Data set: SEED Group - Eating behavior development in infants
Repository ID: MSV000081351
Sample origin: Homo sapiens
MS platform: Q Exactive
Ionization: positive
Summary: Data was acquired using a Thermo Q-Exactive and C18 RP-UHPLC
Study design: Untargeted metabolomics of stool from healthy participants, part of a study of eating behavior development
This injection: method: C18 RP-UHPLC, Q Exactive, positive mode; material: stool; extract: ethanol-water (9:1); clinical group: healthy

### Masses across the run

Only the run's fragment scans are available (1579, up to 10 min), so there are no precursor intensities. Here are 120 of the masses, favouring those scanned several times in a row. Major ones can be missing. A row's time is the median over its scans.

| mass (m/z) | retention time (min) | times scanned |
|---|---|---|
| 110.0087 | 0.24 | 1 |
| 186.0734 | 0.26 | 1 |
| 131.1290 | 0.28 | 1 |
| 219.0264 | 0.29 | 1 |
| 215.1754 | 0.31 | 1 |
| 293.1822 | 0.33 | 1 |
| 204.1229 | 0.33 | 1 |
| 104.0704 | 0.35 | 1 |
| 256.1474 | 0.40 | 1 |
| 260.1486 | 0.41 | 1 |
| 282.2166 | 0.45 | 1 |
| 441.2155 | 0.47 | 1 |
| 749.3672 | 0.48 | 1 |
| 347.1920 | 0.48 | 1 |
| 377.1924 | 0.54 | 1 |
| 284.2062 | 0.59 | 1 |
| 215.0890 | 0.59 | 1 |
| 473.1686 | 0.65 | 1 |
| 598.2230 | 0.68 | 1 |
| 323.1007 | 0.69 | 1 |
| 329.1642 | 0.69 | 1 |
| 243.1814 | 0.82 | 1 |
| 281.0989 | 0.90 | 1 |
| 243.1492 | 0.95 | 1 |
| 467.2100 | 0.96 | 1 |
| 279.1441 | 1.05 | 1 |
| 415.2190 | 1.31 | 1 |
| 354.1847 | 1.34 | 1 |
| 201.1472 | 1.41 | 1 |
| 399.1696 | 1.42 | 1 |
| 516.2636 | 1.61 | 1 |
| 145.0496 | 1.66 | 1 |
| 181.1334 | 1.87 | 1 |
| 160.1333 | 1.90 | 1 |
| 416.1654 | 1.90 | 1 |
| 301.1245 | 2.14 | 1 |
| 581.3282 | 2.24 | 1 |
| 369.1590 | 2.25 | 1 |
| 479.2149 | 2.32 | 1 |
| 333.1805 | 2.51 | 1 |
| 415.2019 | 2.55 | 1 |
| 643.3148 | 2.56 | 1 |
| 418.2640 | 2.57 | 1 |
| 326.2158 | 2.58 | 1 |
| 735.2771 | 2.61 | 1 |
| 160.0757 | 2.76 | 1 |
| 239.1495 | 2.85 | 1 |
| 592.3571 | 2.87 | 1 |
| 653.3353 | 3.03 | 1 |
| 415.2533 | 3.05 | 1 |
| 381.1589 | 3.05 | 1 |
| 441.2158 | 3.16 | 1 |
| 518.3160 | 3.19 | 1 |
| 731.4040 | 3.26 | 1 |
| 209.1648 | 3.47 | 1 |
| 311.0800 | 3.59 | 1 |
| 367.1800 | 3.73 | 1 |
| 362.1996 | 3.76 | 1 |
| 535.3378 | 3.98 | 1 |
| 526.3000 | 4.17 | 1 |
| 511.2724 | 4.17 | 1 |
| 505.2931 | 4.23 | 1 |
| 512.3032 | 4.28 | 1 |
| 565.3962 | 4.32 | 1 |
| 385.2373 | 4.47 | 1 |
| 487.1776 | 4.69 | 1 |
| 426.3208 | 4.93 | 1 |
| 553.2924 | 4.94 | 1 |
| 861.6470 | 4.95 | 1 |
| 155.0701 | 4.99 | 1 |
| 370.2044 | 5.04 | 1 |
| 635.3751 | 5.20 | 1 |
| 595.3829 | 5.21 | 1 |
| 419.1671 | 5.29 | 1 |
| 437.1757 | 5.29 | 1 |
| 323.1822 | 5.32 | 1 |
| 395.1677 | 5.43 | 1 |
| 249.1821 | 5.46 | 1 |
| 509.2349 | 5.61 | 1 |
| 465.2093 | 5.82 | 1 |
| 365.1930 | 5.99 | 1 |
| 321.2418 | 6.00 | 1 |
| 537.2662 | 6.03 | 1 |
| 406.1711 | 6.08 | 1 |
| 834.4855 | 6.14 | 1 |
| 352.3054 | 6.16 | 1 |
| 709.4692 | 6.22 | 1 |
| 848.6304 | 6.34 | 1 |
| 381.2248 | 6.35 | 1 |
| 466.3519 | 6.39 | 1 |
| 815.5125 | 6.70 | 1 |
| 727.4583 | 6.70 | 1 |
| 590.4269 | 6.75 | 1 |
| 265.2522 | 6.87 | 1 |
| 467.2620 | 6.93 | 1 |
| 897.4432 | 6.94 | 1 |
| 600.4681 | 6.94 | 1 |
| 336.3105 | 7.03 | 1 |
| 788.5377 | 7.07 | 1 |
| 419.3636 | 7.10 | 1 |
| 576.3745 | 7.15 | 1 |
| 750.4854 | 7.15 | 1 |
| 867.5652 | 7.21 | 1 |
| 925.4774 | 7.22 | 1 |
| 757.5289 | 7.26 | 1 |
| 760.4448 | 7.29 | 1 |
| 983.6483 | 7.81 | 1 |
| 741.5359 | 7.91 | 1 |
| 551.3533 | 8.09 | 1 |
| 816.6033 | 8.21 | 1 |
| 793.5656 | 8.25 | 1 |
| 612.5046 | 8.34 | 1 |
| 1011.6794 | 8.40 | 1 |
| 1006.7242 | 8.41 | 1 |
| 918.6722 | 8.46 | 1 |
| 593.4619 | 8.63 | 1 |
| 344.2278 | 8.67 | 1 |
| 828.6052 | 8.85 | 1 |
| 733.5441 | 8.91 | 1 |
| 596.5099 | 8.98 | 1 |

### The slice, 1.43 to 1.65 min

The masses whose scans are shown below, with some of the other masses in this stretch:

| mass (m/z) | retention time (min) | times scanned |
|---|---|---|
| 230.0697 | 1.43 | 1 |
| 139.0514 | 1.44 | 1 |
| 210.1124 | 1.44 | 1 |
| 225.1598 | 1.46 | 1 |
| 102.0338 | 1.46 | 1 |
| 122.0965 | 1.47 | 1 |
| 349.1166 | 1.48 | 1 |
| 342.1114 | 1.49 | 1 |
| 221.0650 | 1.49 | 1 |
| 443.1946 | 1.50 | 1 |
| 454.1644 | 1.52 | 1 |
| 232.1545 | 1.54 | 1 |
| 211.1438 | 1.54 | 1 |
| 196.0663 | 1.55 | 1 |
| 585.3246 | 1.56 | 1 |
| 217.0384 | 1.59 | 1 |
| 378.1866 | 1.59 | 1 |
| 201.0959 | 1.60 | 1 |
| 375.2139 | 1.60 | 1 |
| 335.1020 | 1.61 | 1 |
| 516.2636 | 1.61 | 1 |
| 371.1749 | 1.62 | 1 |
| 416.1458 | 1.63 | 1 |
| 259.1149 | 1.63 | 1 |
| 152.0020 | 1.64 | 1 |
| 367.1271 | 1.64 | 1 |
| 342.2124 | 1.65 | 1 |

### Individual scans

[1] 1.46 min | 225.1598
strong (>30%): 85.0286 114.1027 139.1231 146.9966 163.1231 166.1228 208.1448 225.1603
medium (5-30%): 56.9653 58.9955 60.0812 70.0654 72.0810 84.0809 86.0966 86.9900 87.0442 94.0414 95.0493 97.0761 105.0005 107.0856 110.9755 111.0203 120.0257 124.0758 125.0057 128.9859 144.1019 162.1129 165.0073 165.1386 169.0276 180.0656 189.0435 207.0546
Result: Best ion formula, uncertain: C12H21N2O2+. Estimated probability 0.53.
Peaks: 225.1603 precursor; 166.1228 C10H16NO+; 165.1386 C10H17N2+; 163.1231 C10H15N2+; 144.1019 C7H14NO2+; 139.1231 C8H15N2+; 124.0758 C7H10NO+; 107.0856 C8H11+; 97.0761 C5H9N2+; 95.0493 C6H7O+; 94.0414 C6H6O+•; 87.0442 C4H7O2+; 86.0966 C5H12N+; 85.0286 C4H5O2+; 84.0809 C5H10N+; 72.0810 C4H10N+; 70.0654 C4H8N+; 60.0812 C3H10N+

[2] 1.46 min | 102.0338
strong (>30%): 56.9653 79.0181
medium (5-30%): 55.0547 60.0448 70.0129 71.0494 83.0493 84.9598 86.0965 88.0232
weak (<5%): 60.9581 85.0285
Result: Best ion formula, uncertain: C7H4N+. This ion alone may not settle the call. Some main peaks are unassigned, so the spectrum may be mixed.

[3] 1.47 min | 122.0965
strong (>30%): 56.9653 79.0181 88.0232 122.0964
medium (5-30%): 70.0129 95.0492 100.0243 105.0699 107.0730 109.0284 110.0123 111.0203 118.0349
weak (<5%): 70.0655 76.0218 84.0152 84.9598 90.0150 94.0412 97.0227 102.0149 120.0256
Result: Best ion formula, uncertain: C8H12N+. This ion alone may not settle the call. Some main peaks are unassigned, so the spectrum may be mixed.

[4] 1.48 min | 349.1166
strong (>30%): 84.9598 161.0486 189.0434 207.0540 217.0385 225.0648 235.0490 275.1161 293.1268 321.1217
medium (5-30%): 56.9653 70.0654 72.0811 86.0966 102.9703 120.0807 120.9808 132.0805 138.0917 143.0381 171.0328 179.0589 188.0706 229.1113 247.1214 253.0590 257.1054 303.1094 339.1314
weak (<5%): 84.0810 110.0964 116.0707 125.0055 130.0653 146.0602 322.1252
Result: Probably not a sample metabolite as such: calcium adduct ion, CaC13H25O8+. Estimated probability 0.61.

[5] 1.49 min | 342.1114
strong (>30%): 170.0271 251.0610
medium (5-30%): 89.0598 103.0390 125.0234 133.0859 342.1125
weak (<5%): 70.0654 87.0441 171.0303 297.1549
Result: Tentative formulas, best first: C14H20N3O5S+, score 0.59. The first would be C14H19N3O5S as [M+H]+. Assuming C14H20N3O5S+: assigned product ions: 170.0271 C7H8NO2S+, 125.0234 C6H5O3+, 103.0390 C4H7O3+, 89.0598 C4H9O2+, 87.0441 C4H7O2+. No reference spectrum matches.

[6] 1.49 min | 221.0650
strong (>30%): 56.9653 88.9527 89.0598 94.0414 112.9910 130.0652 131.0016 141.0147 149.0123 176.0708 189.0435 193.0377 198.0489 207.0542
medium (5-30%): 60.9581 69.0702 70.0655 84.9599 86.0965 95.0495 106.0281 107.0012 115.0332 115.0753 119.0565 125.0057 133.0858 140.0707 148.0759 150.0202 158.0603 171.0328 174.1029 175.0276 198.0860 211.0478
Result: By mass alone: 115.0753 C6H11O2+, 95.0495 C6H7O+, 89.0598 C4H9O2+, 70.0655 C4H8N+, 69.0702 C5H9+. Commonly read as 89.0598 (polyethylene glycol unit), 70.0655 (proline immonium), though other structures fit. Formula: undetermined. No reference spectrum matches.

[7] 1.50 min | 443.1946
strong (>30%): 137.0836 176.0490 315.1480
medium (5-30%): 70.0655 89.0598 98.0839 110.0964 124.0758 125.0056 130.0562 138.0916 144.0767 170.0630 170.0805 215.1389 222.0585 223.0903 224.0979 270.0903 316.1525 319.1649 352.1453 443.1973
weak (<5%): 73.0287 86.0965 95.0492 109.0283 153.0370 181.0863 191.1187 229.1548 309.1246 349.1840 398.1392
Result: By mass alone: 144.0767 C5H10N3O2+, 138.0916 C8H12NO+, 124.0758 C7H10NO+, 110.0964 C7H12N+, 89.0598 C4H9O2+, 70.0655 C4H8N+. Tentative formulas, best first: C19H31N4O6S+, score 0.12. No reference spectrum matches.

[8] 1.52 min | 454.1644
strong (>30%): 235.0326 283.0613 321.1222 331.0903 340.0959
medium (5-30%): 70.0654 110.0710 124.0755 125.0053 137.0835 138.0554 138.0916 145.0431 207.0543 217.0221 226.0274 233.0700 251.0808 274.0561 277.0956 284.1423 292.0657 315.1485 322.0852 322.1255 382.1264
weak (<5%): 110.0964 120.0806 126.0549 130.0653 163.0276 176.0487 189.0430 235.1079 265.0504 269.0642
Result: By mass alone: 138.0916 C8H12NO+, 138.0554 C7H8NO2+, 124.0755 C7H10NO+, 110.0710 C5H8N3+, 70.0654 C4H8N+. Formula: undetermined. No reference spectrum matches.

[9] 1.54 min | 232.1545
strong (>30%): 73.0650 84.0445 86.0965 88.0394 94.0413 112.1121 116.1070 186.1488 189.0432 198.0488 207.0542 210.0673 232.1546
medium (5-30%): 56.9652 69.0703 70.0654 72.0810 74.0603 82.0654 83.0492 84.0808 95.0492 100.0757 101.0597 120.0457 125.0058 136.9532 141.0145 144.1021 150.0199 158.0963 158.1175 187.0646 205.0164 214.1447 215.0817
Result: Best ion formula, uncertain: C11H22NO4+. Estimated probability 0.88.
Peaks: 232.1546 precursor; 214.1447 C11H20NO3+; 186.1488 C10H20NO2+; 158.1175 C8H16NO2+; 144.1021 C7H14NO2+; 116.1070 C6H14NO+; 112.1121 C7H14N+; 101.0597 C5H9O2+; 100.0757 C5H10NO+; 95.0492 C6H7O+; 94.0413 C6H6O+•; 88.0394 C3H6NO2+; 86.0965 C5H12N+; 84.0808 C5H10N+; 84.0445 C4H6NO+; 83.0492 C5H7O+; 82.0654 C5H8N+; 74.0603 C3H8NO+; 73.0650 C4H9O+; 72.0810 C4H10N+; 70.0654 C4H8N+; 69.0703 C5H9+

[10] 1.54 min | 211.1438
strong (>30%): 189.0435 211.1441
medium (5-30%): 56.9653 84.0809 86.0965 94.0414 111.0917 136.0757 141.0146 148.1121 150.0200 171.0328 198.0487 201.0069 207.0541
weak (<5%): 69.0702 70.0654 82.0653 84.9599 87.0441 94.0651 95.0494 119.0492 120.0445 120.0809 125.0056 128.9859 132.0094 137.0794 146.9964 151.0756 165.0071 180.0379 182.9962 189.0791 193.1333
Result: The ion is C11H19N2O2+.

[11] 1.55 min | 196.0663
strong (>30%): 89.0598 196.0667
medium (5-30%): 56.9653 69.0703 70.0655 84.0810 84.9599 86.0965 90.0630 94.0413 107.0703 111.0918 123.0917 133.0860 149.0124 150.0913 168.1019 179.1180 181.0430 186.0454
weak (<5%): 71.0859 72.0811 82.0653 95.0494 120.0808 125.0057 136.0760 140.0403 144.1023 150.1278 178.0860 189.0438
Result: By mass alone: 150.0913 C9H12NO+, 123.0917 C7H11N2+. Formula: undetermined. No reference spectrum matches.

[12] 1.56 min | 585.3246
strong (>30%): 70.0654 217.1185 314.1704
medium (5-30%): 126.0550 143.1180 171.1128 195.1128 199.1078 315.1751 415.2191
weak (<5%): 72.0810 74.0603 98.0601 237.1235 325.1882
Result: Likely formula C26H44N6O9 ([M+H]+, ion C26H45N6O9+). Estimated probability 0.99. Likely class: Polypeptides.
Peaks: 415.2191 C18H31N4O7+; 314.1704 C14H24N3O5+; 217.1185 C9H17N2O4+; 199.1078 C9H15N2O3+; 195.1128 C10H15N2O2+; 171.1128 C8H15N2O2+; 143.1180 C7H15N2O+; 126.0550 C6H8NO2+; 72.0810 C4H10N+; 70.0654 C4H8N+

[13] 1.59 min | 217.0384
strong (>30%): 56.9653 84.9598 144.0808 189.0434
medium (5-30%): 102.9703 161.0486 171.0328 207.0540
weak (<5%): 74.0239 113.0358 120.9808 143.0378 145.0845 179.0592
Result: Probably not a sample metabolite as such: calcium adduct ion, CaC7H13O5+. Estimated probability 0.66.

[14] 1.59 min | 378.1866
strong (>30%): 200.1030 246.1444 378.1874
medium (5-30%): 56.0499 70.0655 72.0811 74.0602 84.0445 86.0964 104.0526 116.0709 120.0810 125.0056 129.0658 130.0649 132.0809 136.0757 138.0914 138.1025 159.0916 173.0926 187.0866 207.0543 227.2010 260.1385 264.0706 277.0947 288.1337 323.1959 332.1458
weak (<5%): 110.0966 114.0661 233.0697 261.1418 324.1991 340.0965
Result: Mass differences fit C2H6O to 332.1458, C5H8O4 to 246.1444. By mass alone: 159.0916 C10H11N2+, 138.1025 C7H12N3+, 138.0914 C8H12NO+, 136.0757 C8H10NO+, 132.0809 C9H10N+, 130.0649 C9H8N+, 129.0658 C5H9N2O2+, 120.0810 C8H10N+, 116.0709 C5H10NO2+, 114.0661 C4H8N3O+, 110.0966 C7H12N+, 86.0964 C5H12N+, 84.0445 C4H6NO+, 74.0602 C3H8NO+, 72.0811 C4H10N+, 70.0655 C4H8N+, 56.0499 C3H6N+. Commonly read as 70.0655 (proline immonium), though other structures fit. Tentative formulas, best first: C15H28N3O8+, score 0.30. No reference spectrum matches.

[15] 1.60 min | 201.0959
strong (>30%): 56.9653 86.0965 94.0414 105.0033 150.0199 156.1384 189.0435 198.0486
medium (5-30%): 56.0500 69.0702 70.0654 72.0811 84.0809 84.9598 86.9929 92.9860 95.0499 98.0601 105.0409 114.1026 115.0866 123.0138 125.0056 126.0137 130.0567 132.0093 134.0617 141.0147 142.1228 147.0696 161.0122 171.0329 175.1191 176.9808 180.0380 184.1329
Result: By mass alone: 95.0499 C6H7O+, 69.0702 C5H9+. Formula: undetermined. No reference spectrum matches.

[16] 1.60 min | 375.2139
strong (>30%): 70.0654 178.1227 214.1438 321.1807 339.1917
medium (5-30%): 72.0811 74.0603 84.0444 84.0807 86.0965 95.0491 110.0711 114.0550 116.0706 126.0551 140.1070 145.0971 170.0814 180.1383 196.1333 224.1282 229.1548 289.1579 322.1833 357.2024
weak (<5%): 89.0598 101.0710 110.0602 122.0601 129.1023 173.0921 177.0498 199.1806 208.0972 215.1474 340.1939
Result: Likely formula C17H30N2O7 ([M+H]+, ion C17H31N2O7+). Estimated probability 0.95.
Peaks: 357.2024 C17H29N2O6+; 339.1917 C17H27N2O5+; 321.1807 C17H25N2O4+; 229.1548 C11H21N2O3+; 224.1282 C12H18NO3+; 214.1438 C11H20NO3+; 199.1806 C11H23N2O+; 196.1333 C11H18NO2+; 180.1383 C11H18NO+; 178.1227 C11H16NO+; 170.0814 C8H12NO3+; 145.0971 C6H13N2O2+; 140.1070 C8H14NO+; 126.0551 C6H8NO2+; 116.0706 C5H10NO2+; 114.0550 C5H8NO2+; 110.0602 C6H8NO+; 101.0710 C4H9N2O+; 95.0491 C6H7O+; 89.0598 C4H9O2+; 86.0965 C5H12N+; 84.0807 C5H10N+; 84.0444 C4H6NO+; 74.0603 C3H8NO+; 72.0811 C4H10N+; 70.0654 C4H8N+

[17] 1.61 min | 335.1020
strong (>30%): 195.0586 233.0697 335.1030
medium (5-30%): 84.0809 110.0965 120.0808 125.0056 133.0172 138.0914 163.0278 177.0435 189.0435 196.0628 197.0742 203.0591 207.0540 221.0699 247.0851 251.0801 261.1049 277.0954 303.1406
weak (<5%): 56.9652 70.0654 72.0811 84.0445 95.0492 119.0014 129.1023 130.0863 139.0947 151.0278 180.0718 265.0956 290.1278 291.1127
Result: Reads as metal adduct ion. Estimated probability 0.61.

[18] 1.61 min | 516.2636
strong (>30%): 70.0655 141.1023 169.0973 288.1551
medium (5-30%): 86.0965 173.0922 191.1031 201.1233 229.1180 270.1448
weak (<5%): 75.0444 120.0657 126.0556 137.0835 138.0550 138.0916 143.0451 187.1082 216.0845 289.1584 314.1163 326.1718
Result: Likely formula C22H37N5O9 ([M+H]+, ion C22H38N5O9+). Estimated probability 0.99.
Peaks: 326.1718 C15H24N3O5+; 288.1551 C12H22N3O5+; 270.1448 C12H20N3O4+; 229.1180 C10H17N2O4+; 201.1233 C9H17N2O3+; 191.1031 C7H15N2O4+; 187.1082 C8H15N2O3+; 173.0922 C7H13N2O3+; 169.0973 C8H13N2O2+; 141.1023 C7H13N2O+; 138.0916 C8H12NO+; 86.0965 C5H12N+; 75.0444 C3H7O2+; 70.0655 C4H8N+
Chance of each structure for C22H37N5O9 [M+H]+: CC(C)CC(NC(=O)C(N)CC(=O)O)C(=O)N1CCCC1C(=O)NC(C)C(=O)NC(C(=O)O)C(C)O (in silico), p=6%; CCC(C)C(NC(=O)C(N)CC(=O)O)C(=O)N1CCCC1C(=O)NC(C)C(=O)NC(C(=O)O)C(C)O (in silico), p=5%; none of these, p=89%

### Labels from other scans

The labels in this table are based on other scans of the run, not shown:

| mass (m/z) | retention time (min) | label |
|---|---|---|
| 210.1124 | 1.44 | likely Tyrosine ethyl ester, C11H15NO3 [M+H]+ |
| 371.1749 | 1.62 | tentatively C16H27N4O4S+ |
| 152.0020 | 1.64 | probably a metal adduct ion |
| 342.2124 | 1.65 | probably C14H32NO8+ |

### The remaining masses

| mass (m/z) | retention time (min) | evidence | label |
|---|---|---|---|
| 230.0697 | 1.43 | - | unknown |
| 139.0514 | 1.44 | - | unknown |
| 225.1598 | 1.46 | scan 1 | tentatively C12H21N2O2+ |
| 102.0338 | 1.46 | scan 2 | tentatively C7H4N+ (the spectrum may be mixed) |
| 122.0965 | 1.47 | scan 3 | tentatively C8H12N+ (the spectrum may be mixed) |
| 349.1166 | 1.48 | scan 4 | probably a calcium adduct ion |
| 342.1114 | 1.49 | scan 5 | unknown |
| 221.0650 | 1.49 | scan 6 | unknown |
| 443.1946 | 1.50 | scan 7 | unknown |
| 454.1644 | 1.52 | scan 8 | unknown |
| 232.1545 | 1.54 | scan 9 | tentatively C11H22NO4+ |
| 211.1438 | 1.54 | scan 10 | probably C11H19N2O2+ |
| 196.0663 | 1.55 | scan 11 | unknown |
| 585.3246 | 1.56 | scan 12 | probably C26H44N6O9 [M+H]+ |
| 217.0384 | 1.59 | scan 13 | probably a calcium adduct ion |
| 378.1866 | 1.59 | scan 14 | unknown |
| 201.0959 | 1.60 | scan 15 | unknown |
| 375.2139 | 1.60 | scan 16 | probably C17H30N2O7 [M+H]+ |
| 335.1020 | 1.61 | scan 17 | probably a metal adduct ion |
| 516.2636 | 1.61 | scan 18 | probably C22H37N5O9 [M+H]+ |
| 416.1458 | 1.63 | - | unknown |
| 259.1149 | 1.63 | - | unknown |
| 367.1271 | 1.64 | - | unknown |